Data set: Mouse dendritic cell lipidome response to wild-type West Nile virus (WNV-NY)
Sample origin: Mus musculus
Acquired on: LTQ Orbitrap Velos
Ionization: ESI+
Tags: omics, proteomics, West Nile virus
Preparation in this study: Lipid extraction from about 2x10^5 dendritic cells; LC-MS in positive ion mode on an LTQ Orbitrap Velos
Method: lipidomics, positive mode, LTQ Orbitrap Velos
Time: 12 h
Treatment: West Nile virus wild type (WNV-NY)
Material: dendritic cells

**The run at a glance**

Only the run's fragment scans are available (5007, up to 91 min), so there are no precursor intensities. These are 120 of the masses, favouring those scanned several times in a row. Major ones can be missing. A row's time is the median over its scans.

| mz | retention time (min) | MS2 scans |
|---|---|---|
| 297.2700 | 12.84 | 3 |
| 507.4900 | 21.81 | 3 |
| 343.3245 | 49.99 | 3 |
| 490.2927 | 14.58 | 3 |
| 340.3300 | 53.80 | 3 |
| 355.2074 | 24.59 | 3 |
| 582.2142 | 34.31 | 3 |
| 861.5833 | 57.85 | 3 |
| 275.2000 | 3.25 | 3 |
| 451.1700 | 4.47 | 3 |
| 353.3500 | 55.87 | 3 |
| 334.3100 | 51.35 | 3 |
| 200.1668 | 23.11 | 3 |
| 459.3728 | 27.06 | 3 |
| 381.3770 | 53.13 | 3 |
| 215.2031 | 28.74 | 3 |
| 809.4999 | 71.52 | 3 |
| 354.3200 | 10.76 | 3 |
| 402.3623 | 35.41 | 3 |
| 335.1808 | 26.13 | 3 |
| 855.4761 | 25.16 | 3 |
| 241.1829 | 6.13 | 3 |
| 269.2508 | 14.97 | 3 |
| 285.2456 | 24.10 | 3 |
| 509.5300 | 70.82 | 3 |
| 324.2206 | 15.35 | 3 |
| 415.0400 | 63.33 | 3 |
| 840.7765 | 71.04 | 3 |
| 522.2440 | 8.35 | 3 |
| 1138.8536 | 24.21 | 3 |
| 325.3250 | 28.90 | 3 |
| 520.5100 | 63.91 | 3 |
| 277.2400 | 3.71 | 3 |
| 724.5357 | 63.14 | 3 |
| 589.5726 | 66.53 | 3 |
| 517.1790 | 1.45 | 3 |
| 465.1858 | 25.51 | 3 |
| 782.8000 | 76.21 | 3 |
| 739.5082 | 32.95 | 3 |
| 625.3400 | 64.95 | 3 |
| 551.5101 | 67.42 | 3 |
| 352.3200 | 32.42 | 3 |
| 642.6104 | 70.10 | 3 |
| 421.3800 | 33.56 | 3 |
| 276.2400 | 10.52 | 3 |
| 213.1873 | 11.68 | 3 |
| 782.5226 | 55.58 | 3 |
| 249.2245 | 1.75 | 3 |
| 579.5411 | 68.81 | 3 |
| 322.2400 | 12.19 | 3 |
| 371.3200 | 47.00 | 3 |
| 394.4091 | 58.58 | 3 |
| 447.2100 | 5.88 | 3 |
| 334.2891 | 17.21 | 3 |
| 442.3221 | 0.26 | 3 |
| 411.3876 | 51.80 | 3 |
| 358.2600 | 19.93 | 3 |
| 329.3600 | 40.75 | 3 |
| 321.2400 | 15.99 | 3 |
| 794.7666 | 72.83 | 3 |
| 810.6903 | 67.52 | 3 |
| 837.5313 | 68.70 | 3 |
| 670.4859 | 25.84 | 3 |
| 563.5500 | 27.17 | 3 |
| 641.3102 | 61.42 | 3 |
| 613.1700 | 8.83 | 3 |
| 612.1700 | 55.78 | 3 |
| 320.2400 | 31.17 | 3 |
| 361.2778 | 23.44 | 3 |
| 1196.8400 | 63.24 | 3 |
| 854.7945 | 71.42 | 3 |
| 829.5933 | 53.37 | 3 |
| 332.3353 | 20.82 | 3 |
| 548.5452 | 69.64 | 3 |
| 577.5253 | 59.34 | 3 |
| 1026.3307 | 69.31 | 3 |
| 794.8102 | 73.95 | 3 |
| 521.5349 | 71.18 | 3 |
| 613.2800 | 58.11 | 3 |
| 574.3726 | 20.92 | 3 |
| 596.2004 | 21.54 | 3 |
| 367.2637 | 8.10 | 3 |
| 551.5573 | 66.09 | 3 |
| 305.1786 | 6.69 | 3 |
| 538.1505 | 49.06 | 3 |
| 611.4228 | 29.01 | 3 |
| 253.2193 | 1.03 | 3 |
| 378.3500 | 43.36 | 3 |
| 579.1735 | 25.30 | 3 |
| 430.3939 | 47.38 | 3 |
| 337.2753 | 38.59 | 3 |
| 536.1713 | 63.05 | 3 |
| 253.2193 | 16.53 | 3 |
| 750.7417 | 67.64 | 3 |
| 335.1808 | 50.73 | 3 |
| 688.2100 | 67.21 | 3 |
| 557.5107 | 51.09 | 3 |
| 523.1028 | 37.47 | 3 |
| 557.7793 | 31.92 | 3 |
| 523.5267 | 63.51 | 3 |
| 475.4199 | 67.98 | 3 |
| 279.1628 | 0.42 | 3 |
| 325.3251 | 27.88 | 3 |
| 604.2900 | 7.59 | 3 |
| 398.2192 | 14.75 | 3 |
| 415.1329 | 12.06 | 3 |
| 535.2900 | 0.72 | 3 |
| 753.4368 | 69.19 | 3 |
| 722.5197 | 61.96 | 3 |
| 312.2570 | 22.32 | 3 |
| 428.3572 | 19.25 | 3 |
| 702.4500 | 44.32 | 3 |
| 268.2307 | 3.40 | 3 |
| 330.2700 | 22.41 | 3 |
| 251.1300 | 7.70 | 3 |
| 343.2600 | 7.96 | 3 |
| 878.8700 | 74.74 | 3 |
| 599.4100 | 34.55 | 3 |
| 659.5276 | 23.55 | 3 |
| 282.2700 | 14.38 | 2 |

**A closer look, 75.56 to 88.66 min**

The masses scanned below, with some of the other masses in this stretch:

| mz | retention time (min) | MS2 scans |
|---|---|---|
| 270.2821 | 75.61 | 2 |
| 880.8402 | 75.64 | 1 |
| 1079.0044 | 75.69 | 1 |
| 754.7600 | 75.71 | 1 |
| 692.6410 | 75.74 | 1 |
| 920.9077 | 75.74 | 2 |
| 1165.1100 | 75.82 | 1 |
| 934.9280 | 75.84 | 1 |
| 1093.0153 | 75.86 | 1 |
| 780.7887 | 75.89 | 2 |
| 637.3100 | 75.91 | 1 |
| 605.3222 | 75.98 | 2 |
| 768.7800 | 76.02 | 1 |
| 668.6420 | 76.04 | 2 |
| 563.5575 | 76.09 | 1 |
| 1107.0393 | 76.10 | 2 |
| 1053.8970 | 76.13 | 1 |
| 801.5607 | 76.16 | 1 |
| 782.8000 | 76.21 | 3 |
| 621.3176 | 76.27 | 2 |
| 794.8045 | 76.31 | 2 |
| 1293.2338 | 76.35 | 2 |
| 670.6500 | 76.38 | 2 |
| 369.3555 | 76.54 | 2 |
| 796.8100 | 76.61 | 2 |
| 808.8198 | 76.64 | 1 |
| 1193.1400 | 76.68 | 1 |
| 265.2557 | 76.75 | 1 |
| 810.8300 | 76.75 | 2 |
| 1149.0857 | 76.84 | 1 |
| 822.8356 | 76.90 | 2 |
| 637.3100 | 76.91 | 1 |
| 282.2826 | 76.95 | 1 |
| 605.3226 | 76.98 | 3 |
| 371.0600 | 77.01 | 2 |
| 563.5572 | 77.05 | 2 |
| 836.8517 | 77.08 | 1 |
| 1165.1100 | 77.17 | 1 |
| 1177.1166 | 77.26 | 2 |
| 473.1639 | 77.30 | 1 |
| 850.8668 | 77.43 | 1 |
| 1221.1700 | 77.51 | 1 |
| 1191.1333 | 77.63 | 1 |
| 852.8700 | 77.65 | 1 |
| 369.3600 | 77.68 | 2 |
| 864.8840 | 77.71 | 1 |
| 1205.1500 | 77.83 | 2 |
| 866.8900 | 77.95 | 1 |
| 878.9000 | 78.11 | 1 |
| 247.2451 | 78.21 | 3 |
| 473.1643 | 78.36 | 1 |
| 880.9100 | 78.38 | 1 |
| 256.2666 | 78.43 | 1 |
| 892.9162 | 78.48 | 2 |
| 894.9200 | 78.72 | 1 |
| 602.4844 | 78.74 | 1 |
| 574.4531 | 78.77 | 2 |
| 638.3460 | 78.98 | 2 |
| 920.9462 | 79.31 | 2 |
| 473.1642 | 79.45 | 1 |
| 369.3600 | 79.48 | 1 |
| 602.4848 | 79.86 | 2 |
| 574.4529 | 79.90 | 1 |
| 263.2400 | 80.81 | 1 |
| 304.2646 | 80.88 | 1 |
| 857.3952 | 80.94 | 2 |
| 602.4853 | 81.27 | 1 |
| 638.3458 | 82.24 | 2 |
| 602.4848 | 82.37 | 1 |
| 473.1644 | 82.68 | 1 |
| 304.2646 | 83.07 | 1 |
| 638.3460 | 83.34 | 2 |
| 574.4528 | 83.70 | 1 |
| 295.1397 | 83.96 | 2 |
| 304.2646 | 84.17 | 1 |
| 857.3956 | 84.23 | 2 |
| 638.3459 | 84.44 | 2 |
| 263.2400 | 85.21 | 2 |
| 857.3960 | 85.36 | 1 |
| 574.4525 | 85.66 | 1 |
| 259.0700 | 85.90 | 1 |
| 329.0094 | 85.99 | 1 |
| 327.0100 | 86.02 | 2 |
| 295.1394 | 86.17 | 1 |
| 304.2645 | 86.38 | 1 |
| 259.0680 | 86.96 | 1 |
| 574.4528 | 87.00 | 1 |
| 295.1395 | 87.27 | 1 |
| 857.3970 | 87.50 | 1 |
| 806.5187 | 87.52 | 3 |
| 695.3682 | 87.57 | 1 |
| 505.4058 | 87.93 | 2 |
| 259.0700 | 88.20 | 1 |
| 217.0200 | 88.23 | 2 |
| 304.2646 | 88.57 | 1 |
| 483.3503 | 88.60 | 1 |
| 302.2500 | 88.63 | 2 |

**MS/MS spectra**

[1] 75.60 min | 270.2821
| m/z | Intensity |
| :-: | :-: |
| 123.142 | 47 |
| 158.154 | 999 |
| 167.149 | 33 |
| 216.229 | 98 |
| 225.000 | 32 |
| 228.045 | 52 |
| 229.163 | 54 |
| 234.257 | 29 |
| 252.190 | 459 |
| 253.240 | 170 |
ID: Tentative composition C17H36NO+. A better scan would help confirm this. (p = 0.80)

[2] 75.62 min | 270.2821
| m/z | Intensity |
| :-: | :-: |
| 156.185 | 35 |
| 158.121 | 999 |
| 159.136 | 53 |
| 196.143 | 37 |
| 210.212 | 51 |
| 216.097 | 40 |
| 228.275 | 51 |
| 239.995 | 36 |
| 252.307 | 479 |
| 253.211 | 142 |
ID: Tentative composition C17H36NO+. A better scan would help confirm this. Some main peaks are unassigned, so the spectrum may be mixed.

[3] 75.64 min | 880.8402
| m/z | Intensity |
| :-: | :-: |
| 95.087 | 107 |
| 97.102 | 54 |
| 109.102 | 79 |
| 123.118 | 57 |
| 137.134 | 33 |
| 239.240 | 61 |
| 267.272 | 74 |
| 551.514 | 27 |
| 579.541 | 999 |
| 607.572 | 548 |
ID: [M+NH4]+ of TG 52:0, C55H106O6 (rule-based lipid annotation).

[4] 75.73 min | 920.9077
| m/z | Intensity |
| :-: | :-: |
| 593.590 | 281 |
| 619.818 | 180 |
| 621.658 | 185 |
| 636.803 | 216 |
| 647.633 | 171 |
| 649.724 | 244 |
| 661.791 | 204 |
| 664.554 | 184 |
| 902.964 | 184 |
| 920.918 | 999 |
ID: Tentative composition C59H118NO5+.

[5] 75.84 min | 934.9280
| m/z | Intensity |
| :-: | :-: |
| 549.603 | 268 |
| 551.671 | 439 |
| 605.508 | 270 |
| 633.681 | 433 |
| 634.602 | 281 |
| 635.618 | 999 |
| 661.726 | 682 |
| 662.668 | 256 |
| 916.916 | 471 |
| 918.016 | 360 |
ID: Precursor loses H2O to 916.916.

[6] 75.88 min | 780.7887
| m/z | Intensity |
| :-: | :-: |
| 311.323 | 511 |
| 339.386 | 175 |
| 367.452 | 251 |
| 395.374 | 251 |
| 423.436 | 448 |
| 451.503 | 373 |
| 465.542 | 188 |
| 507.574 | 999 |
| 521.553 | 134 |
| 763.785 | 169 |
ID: Tentative composition C50H102NO4+. A better scan would help confirm this. (p = 0.72)

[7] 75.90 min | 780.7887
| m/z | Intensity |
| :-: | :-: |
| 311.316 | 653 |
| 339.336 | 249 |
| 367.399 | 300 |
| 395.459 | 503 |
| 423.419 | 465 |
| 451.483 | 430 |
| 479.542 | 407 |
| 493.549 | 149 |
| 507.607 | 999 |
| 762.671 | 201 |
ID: Tentative composition C50H102NO4+. A better scan would help confirm this.

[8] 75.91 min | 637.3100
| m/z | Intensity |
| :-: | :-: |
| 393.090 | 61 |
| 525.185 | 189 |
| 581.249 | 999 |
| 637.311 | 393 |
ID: Precursor loses C4H8 to 581.249. Candidate ion formulas, none certain: C29H49O15+, score 0.35.

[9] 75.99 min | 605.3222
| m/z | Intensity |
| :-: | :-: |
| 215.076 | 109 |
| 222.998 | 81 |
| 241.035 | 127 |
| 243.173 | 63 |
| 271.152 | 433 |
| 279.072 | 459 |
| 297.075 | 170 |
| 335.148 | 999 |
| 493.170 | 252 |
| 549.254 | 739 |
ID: The ion is C33H51O6P2+. (p = 0.97) Likely class: Benzene and substituted derivatives. A better scan would help confirm this.

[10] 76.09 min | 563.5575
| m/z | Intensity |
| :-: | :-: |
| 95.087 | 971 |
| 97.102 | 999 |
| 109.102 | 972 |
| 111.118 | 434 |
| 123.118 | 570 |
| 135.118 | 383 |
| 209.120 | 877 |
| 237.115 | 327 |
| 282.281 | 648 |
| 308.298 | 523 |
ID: Tentative composition C36H71N2O2+. (p = 0.84)

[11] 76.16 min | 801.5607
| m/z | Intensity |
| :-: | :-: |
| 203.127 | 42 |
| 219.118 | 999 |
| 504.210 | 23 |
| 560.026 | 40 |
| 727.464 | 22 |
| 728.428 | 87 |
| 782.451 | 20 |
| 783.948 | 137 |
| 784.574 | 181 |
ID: Tentatively Irganox 3114, CC(C)(C)c1cc(Cn2c(=O)n(Cc3cc(C(C)(C)C)c(O)c(C(C)(C)C)c3)c(=O)n(Cc3cc(C(C)(C)C)c(O)c(C(C)(C)C)c3)c2=O)cc(C(C)(C)C)c1O or a related isomer (C48H69N3O6, [M+NH4]+). A better scan would help confirm this. (p = 0.68).
Chance of each structure for C48H69N3O6 [M+NH4]+: Irganox 3114, CC(C)(C)c1cc(Cn2c(=O)n(Cc3cc(C(C)(C)C)c(O)c(C(C)(C)C)c3)c(=O)n(Cc3cc(C(C)(C)C)c(O)c(C(C)(C)C)c3)c2=O)cc(C(C)(C)C)c1O, p=0.36; other, p=0.64

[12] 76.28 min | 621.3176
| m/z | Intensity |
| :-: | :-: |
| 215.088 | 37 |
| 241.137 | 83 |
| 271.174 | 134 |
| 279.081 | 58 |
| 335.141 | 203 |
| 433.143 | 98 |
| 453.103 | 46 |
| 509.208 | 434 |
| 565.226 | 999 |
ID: The ion is C33H51O7P2+. A better scan would help confirm this. Some main peaks are unassigned, so the spectrum may be mixed.

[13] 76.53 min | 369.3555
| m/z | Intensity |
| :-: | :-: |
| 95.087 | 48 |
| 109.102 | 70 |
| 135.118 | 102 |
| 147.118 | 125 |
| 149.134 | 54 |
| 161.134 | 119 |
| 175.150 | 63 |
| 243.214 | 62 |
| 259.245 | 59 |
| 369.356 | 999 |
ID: Likely formula C27H48O2 ([M+H-2H2O]+, ion C27H45+). (p = 0.81). Likely class: Steroids and steroid derivatives.
Chance of each structure for C27H48O2 [M+H-2H2O]+: 5-beta-cholestan-3-beta,6-beta-diol, CC(C)CCCC(C)C1CCC2C3CC(O)C4CC(O)CCC4(C)C3CCC12C, p=0.13; CC(C)CCCC(C)C1CCC2C3CCC4CC(O)CC(O)C4(C)C3CCC12C, p=0.06; 5beta-cholestane-3alpha,7alpha-diol, CC(C)CCCC(C)C1CCC2C3C(O)CC4CC(O)CCC4(C)C3CCC12C, p=0.05; 5alpha-Hydroxycholesterol, CC(C)CCCC(C)C1CCC2C3CCC4(O)CC(O)CCC4(C)C3CCC12C, p=0.05; other, p=0.71

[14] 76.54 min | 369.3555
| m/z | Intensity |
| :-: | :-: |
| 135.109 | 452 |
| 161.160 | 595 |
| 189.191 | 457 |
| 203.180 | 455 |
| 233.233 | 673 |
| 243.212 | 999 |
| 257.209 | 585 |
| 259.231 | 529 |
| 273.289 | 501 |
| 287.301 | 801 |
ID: The ion is C27H45+. A better scan would help confirm this. Some main peaks are unassigned, so the spectrum may be mixed.

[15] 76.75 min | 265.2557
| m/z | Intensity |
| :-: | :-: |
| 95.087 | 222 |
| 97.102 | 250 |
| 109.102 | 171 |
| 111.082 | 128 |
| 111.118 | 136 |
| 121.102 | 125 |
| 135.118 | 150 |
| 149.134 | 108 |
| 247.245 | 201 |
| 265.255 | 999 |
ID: Precursor loses H2O to 247.245. The ion is C18H33O+. (p = 1.00)

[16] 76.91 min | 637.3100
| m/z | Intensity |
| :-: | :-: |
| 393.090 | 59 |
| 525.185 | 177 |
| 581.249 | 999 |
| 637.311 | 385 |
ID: Precursor loses C4H8 to 581.249. Candidate ion formulas, none certain: C29H49O15+, score 0.35.

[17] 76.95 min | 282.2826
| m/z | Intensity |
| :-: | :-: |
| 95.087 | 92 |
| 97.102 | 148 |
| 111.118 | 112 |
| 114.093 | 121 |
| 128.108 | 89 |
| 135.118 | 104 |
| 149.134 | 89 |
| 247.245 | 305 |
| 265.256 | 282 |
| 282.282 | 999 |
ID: Precursor loses NH3 to 265.256, H2O + NH3 to 247.245. A weak lead: FA 18:1 amide, C18H35NO, [M+H]+. (p = 0.53)

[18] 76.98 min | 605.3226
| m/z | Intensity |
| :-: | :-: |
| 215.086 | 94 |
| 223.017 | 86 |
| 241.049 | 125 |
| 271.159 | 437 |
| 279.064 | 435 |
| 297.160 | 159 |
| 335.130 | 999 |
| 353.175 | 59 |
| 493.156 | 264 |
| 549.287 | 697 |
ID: The ion is C33H51O6P2+. A better scan would help confirm this.

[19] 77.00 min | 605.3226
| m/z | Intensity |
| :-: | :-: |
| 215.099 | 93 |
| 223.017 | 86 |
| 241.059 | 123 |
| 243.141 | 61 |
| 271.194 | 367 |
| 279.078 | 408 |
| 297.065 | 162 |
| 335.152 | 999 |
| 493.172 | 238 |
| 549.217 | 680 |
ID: The ion is C33H51O6P2+. A better scan would help confirm this.

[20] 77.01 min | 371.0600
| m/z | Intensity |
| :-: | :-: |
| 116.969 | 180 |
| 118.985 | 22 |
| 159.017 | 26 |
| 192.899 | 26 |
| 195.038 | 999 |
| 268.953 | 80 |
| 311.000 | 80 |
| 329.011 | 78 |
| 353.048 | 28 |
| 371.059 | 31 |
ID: Likely metal adduct ion. A better scan would help confirm this. (p = 0.71)

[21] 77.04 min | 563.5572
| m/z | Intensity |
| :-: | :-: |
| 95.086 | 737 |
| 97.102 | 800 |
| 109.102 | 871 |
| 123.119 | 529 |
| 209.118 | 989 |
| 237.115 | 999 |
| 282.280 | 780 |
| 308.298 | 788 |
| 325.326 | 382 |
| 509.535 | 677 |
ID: Tentative composition C36H71N2O2+. (p = 0.84)

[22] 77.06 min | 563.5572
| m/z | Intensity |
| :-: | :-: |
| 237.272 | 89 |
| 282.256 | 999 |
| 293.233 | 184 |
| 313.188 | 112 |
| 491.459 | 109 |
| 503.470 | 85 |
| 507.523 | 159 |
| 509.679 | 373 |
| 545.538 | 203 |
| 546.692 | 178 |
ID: Tentative composition C36H71N2O2+. A better scan would help confirm this. (p = 0.82)

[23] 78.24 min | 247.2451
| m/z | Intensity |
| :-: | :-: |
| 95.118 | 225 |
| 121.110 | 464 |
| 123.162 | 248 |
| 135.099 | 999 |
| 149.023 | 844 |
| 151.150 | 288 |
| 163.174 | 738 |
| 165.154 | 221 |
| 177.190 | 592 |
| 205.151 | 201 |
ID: The ion is C18H31+. A better scan would help confirm this. Some main peaks are unassigned, so the spectrum may be mixed.

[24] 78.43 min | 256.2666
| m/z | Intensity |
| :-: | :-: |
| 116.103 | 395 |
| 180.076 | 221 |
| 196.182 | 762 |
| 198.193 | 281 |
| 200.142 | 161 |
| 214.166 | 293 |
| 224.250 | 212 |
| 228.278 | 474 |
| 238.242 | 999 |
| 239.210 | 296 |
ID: Tentative composition C16H34NO+. A better scan would help confirm this. Some main peaks are unassigned, so the spectrum may be mixed.

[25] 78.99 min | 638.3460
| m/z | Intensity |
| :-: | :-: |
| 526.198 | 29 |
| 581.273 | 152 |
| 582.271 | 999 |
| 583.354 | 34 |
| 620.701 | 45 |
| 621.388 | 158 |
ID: No annotation.

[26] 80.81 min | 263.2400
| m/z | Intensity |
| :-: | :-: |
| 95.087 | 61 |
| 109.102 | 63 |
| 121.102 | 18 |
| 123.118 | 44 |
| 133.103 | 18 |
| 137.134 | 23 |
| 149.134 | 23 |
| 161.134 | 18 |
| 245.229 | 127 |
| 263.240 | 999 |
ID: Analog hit: FA 14:1 | [M+H-H2O]+ | delta +54.0470 | +C4H6. That gives C18H31O+. The link is tentative.

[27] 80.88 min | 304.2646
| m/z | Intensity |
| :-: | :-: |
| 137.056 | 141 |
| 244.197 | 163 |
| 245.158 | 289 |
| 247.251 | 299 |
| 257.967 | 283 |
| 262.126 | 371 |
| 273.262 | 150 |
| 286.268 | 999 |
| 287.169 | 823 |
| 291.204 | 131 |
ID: The ion is C18H35NNaO+. Another ion of the same compound would help confirm this. Some main peaks are unassigned, so the spectrum may be mixed.

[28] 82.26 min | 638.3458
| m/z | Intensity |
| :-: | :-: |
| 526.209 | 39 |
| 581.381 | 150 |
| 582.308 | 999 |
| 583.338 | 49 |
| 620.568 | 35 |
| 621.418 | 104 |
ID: Candidate ion formulas, none certain: C41H52NOS2+, score 0.15.

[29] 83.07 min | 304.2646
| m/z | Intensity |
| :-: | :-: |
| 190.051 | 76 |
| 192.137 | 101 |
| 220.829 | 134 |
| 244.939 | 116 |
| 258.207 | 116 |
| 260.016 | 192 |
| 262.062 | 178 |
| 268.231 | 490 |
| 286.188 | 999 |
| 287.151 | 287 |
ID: The ion is C20H34NO+. Another ion of the same compound would help confirm this. Some main peaks are unassigned, so the spectrum may be mixed.

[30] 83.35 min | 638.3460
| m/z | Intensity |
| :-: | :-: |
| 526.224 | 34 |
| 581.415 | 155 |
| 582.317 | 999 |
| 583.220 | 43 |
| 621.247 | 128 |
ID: Candidate ion formulas, none certain: C29H52NO14+, score 0.08.

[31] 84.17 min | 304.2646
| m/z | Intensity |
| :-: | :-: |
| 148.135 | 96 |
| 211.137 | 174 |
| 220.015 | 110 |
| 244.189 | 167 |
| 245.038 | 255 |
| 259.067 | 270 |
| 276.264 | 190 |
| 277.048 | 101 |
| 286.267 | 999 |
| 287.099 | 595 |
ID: The ion is C18H35NNaO+. Another ion of the same compound would help confirm this. Some main peaks are unassigned, so the spectrum may be mixed.

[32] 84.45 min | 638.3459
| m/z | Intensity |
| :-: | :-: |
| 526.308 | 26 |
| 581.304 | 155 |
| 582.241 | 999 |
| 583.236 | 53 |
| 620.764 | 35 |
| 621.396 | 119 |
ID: Tentative composition C33H54NO7P2+. Another ion of the same compound would help confirm this. Some main peaks are unassigned, so the spectrum may be mixed.

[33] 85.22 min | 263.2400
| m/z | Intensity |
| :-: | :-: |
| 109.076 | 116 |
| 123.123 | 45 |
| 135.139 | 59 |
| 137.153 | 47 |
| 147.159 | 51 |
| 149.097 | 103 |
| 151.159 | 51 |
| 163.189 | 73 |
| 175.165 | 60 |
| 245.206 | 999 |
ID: The ion is C18H31O+. A better scan would help confirm this. Some main peaks are unassigned, so the spectrum may be mixed.

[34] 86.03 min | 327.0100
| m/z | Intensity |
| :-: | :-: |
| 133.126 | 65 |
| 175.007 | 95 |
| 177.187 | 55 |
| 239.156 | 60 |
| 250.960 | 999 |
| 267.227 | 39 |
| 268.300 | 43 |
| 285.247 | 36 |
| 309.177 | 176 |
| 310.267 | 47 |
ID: Tentative composition C9H19Cl3O4P+. A better scan would help confirm this. (p = 0.78).
Chance of each structure for C9H18Cl3O4P [M+H]+: Tris(2-chloropropyl) phosphate, CC(Cl)COP(=O)(OCC(C)Cl)OCC(C)Cl, p=0.28; Tris(1-chloro-2-propyl)phosphate, CC(CCl)OP(=O)(OC(C)CCl)OC(C)CCl, p=0.12; bis(1-chloropropan-2-yl) 2-chloropropyl phosphate, CC(Cl)COP(=O)(OC(C)CCl)OC(C)CCl, p=0.04; 1-chloropropan-2-yl bis(2-chloropropyl) phosphate, CC(Cl)COP(=O)(OCC(C)Cl)OC(C)CCl, p=0.03; Tris(3-chloropropyl) phosphate, O=P(OCCCCl)(OCCCCl)OCCCCl, p=0.03; other, p=0.50

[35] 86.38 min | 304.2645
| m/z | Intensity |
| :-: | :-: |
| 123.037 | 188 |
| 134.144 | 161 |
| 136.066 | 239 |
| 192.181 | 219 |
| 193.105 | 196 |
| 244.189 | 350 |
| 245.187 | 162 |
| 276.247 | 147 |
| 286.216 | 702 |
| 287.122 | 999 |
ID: The ion is C18H35NNaO+. Another ion of the same compound would help confirm this. Some main peaks are unassigned, so the spectrum may be mixed.

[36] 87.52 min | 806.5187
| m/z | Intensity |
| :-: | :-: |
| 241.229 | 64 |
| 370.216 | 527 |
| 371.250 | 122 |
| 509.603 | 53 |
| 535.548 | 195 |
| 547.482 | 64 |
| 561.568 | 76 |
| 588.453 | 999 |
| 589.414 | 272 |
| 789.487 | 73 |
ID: Likely formula C48H69N3O6 ([M+Na]+, ion C48H69N3NaO6+). (p = 0.75) Likely class: Benzene and substituted derivatives. A better scan would help confirm this.

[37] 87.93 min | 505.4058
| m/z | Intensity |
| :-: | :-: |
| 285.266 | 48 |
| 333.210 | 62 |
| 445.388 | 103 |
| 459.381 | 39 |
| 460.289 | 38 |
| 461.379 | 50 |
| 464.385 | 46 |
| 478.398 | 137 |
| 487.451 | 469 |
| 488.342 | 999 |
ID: Precursor loses HCN to 478.398, C2H4O2 to 445.388.

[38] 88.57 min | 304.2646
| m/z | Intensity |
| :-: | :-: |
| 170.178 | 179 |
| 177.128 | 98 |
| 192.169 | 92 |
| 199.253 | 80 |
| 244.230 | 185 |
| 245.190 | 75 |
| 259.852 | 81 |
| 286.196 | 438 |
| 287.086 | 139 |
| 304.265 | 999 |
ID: Precursor loses C3H9N to 245.190. The ion is C18H35NNaO+. Another ion of the same compound would help confirm this.

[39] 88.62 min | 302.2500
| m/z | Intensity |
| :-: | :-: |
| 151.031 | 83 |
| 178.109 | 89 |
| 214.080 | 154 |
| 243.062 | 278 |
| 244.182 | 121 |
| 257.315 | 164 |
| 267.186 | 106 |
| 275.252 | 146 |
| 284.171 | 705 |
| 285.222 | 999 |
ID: Precursor loses NH3 to 285.222. Tentative composition C20H32NO+. Some main peaks are unassigned, so the spectrum may be mixed.

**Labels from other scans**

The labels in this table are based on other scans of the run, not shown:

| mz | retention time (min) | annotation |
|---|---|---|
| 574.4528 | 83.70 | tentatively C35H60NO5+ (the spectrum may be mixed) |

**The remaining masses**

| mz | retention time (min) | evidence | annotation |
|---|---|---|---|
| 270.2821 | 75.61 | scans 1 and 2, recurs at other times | tentatively C17H36NO+ (perhaps background, or a peak's tail) |
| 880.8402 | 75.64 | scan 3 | TG 52:0, C55H106O6 [M+NH4]+ |
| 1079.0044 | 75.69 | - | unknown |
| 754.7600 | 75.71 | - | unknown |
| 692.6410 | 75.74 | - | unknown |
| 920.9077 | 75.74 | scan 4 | tentatively C59H118NO5+ |
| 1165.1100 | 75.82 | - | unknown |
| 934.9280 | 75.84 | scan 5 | unknown |
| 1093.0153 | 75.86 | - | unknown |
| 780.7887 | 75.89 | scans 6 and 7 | tentatively C50H102NO4+ |
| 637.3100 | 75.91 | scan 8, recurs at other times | unknown (perhaps background, or a peak's tail) |
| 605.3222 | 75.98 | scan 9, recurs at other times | probably C33H51O6P2+ (perhaps background, or a peak's tail) |
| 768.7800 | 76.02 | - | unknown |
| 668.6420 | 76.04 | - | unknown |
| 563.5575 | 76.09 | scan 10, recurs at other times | tentatively C36H71N2O2+ (perhaps background, or a peak's tail) |
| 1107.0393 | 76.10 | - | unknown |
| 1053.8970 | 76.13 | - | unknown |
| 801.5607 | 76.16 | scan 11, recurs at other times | tentatively Irganox 3114 or an isomer, C48H69N3O6 [M+NH4]+, usually a lab contaminant (perhaps background, or a peak's tail) |
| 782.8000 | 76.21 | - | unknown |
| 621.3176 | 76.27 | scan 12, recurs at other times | probably C33H51O7P2+ (the spectrum may be mixed) (perhaps background, or a peak's tail) |
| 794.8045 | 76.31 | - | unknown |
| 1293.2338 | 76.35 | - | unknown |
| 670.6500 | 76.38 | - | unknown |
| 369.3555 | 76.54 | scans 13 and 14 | probably C27H48O2 [M+H-2H2O]+ |
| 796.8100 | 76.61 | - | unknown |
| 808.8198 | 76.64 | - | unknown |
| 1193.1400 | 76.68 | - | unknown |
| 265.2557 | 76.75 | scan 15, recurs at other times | C18H33O+ (perhaps background, or a peak's tail) |
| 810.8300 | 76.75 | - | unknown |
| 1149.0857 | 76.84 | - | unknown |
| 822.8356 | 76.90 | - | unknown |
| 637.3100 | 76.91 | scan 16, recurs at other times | unknown (perhaps background, or a peak's tail) |
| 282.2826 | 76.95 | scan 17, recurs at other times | tentatively FA 18:1 amide, C18H35NO [M+H]+, usually a lab contaminant (perhaps background, or a peak's tail) |
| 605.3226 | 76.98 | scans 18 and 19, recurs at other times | probably C33H51O6P2+ (perhaps background, or a peak's tail) |
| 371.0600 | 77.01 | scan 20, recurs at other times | probably a metal adduct ion (perhaps background, or a peak's tail) |
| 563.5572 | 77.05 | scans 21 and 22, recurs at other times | tentatively C36H71N2O2+ (perhaps background, or a peak's tail) |
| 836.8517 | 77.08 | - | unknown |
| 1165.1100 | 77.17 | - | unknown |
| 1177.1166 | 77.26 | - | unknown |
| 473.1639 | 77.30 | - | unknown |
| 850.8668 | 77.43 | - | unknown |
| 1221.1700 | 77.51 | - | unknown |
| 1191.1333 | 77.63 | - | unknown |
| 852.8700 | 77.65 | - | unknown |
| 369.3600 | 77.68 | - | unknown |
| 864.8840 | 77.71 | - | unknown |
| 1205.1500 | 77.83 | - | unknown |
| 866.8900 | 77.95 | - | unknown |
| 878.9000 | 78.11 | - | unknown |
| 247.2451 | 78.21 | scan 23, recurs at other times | probably C18H31+ (the spectrum may be mixed) (perhaps background, or a peak's tail) |
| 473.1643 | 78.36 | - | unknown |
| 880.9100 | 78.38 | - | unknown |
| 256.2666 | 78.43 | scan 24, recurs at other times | tentatively C16H34NO+ (the spectrum may be mixed) (perhaps background, or a peak's tail) |
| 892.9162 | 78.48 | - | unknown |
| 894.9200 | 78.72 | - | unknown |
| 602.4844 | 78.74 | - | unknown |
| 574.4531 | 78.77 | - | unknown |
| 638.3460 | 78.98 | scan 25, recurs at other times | unknown (perhaps background, or a peak's tail) |
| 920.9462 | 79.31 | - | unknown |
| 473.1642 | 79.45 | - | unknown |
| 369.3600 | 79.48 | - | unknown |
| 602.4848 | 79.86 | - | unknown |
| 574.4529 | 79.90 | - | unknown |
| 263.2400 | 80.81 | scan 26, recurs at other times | C18H31O+ (perhaps background, or a peak's tail) |
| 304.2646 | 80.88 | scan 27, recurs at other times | probably C18H35NNaO+ (the spectrum may be mixed) (perhaps background, or a peak's tail) |
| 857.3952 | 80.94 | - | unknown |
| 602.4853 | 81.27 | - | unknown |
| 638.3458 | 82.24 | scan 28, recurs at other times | unknown (perhaps background, or a peak's tail) |
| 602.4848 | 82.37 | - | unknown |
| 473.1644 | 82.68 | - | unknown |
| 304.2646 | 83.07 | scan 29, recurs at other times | probably C20H34NO+ (the spectrum may be mixed) (perhaps background, or a peak's tail) |
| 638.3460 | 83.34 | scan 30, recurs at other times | unknown (perhaps background, or a peak's tail) |
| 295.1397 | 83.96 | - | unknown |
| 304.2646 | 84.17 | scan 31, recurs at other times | probably C18H35NNaO+ (the spectrum may be mixed) (perhaps background, or a peak's tail) |
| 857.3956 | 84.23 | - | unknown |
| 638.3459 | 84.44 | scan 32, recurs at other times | tentatively C33H54NO7P2+ (the spectrum may be mixed) (perhaps background, or a peak's tail) |
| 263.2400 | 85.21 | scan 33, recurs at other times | probably C18H31O+ (the spectrum may be mixed) (perhaps background, or a peak's tail) |
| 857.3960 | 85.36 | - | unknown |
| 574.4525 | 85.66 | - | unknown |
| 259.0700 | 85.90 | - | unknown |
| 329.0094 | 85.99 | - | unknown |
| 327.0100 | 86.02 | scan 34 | tentatively C9H19Cl3O4P+ |
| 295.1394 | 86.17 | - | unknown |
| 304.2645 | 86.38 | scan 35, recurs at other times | probably C18H35NNaO+ (the spectrum may be mixed) (perhaps background, or a peak's tail) |
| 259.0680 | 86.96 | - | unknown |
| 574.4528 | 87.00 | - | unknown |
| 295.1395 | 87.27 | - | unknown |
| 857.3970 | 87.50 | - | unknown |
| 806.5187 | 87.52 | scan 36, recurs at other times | probably C48H69N3O6 [M+Na]+ (perhaps background, or a peak's tail) |
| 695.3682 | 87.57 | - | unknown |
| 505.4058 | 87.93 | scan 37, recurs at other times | unknown (perhaps background, or a peak's tail) |
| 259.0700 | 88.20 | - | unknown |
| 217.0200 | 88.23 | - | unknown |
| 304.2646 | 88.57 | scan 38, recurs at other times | probably C18H35NNaO+ (perhaps background, or a peak's tail) |
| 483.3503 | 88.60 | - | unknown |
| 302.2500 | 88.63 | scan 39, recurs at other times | tentatively C20H32NO+ (the spectrum may be mixed) (perhaps background, or a peak's tail) |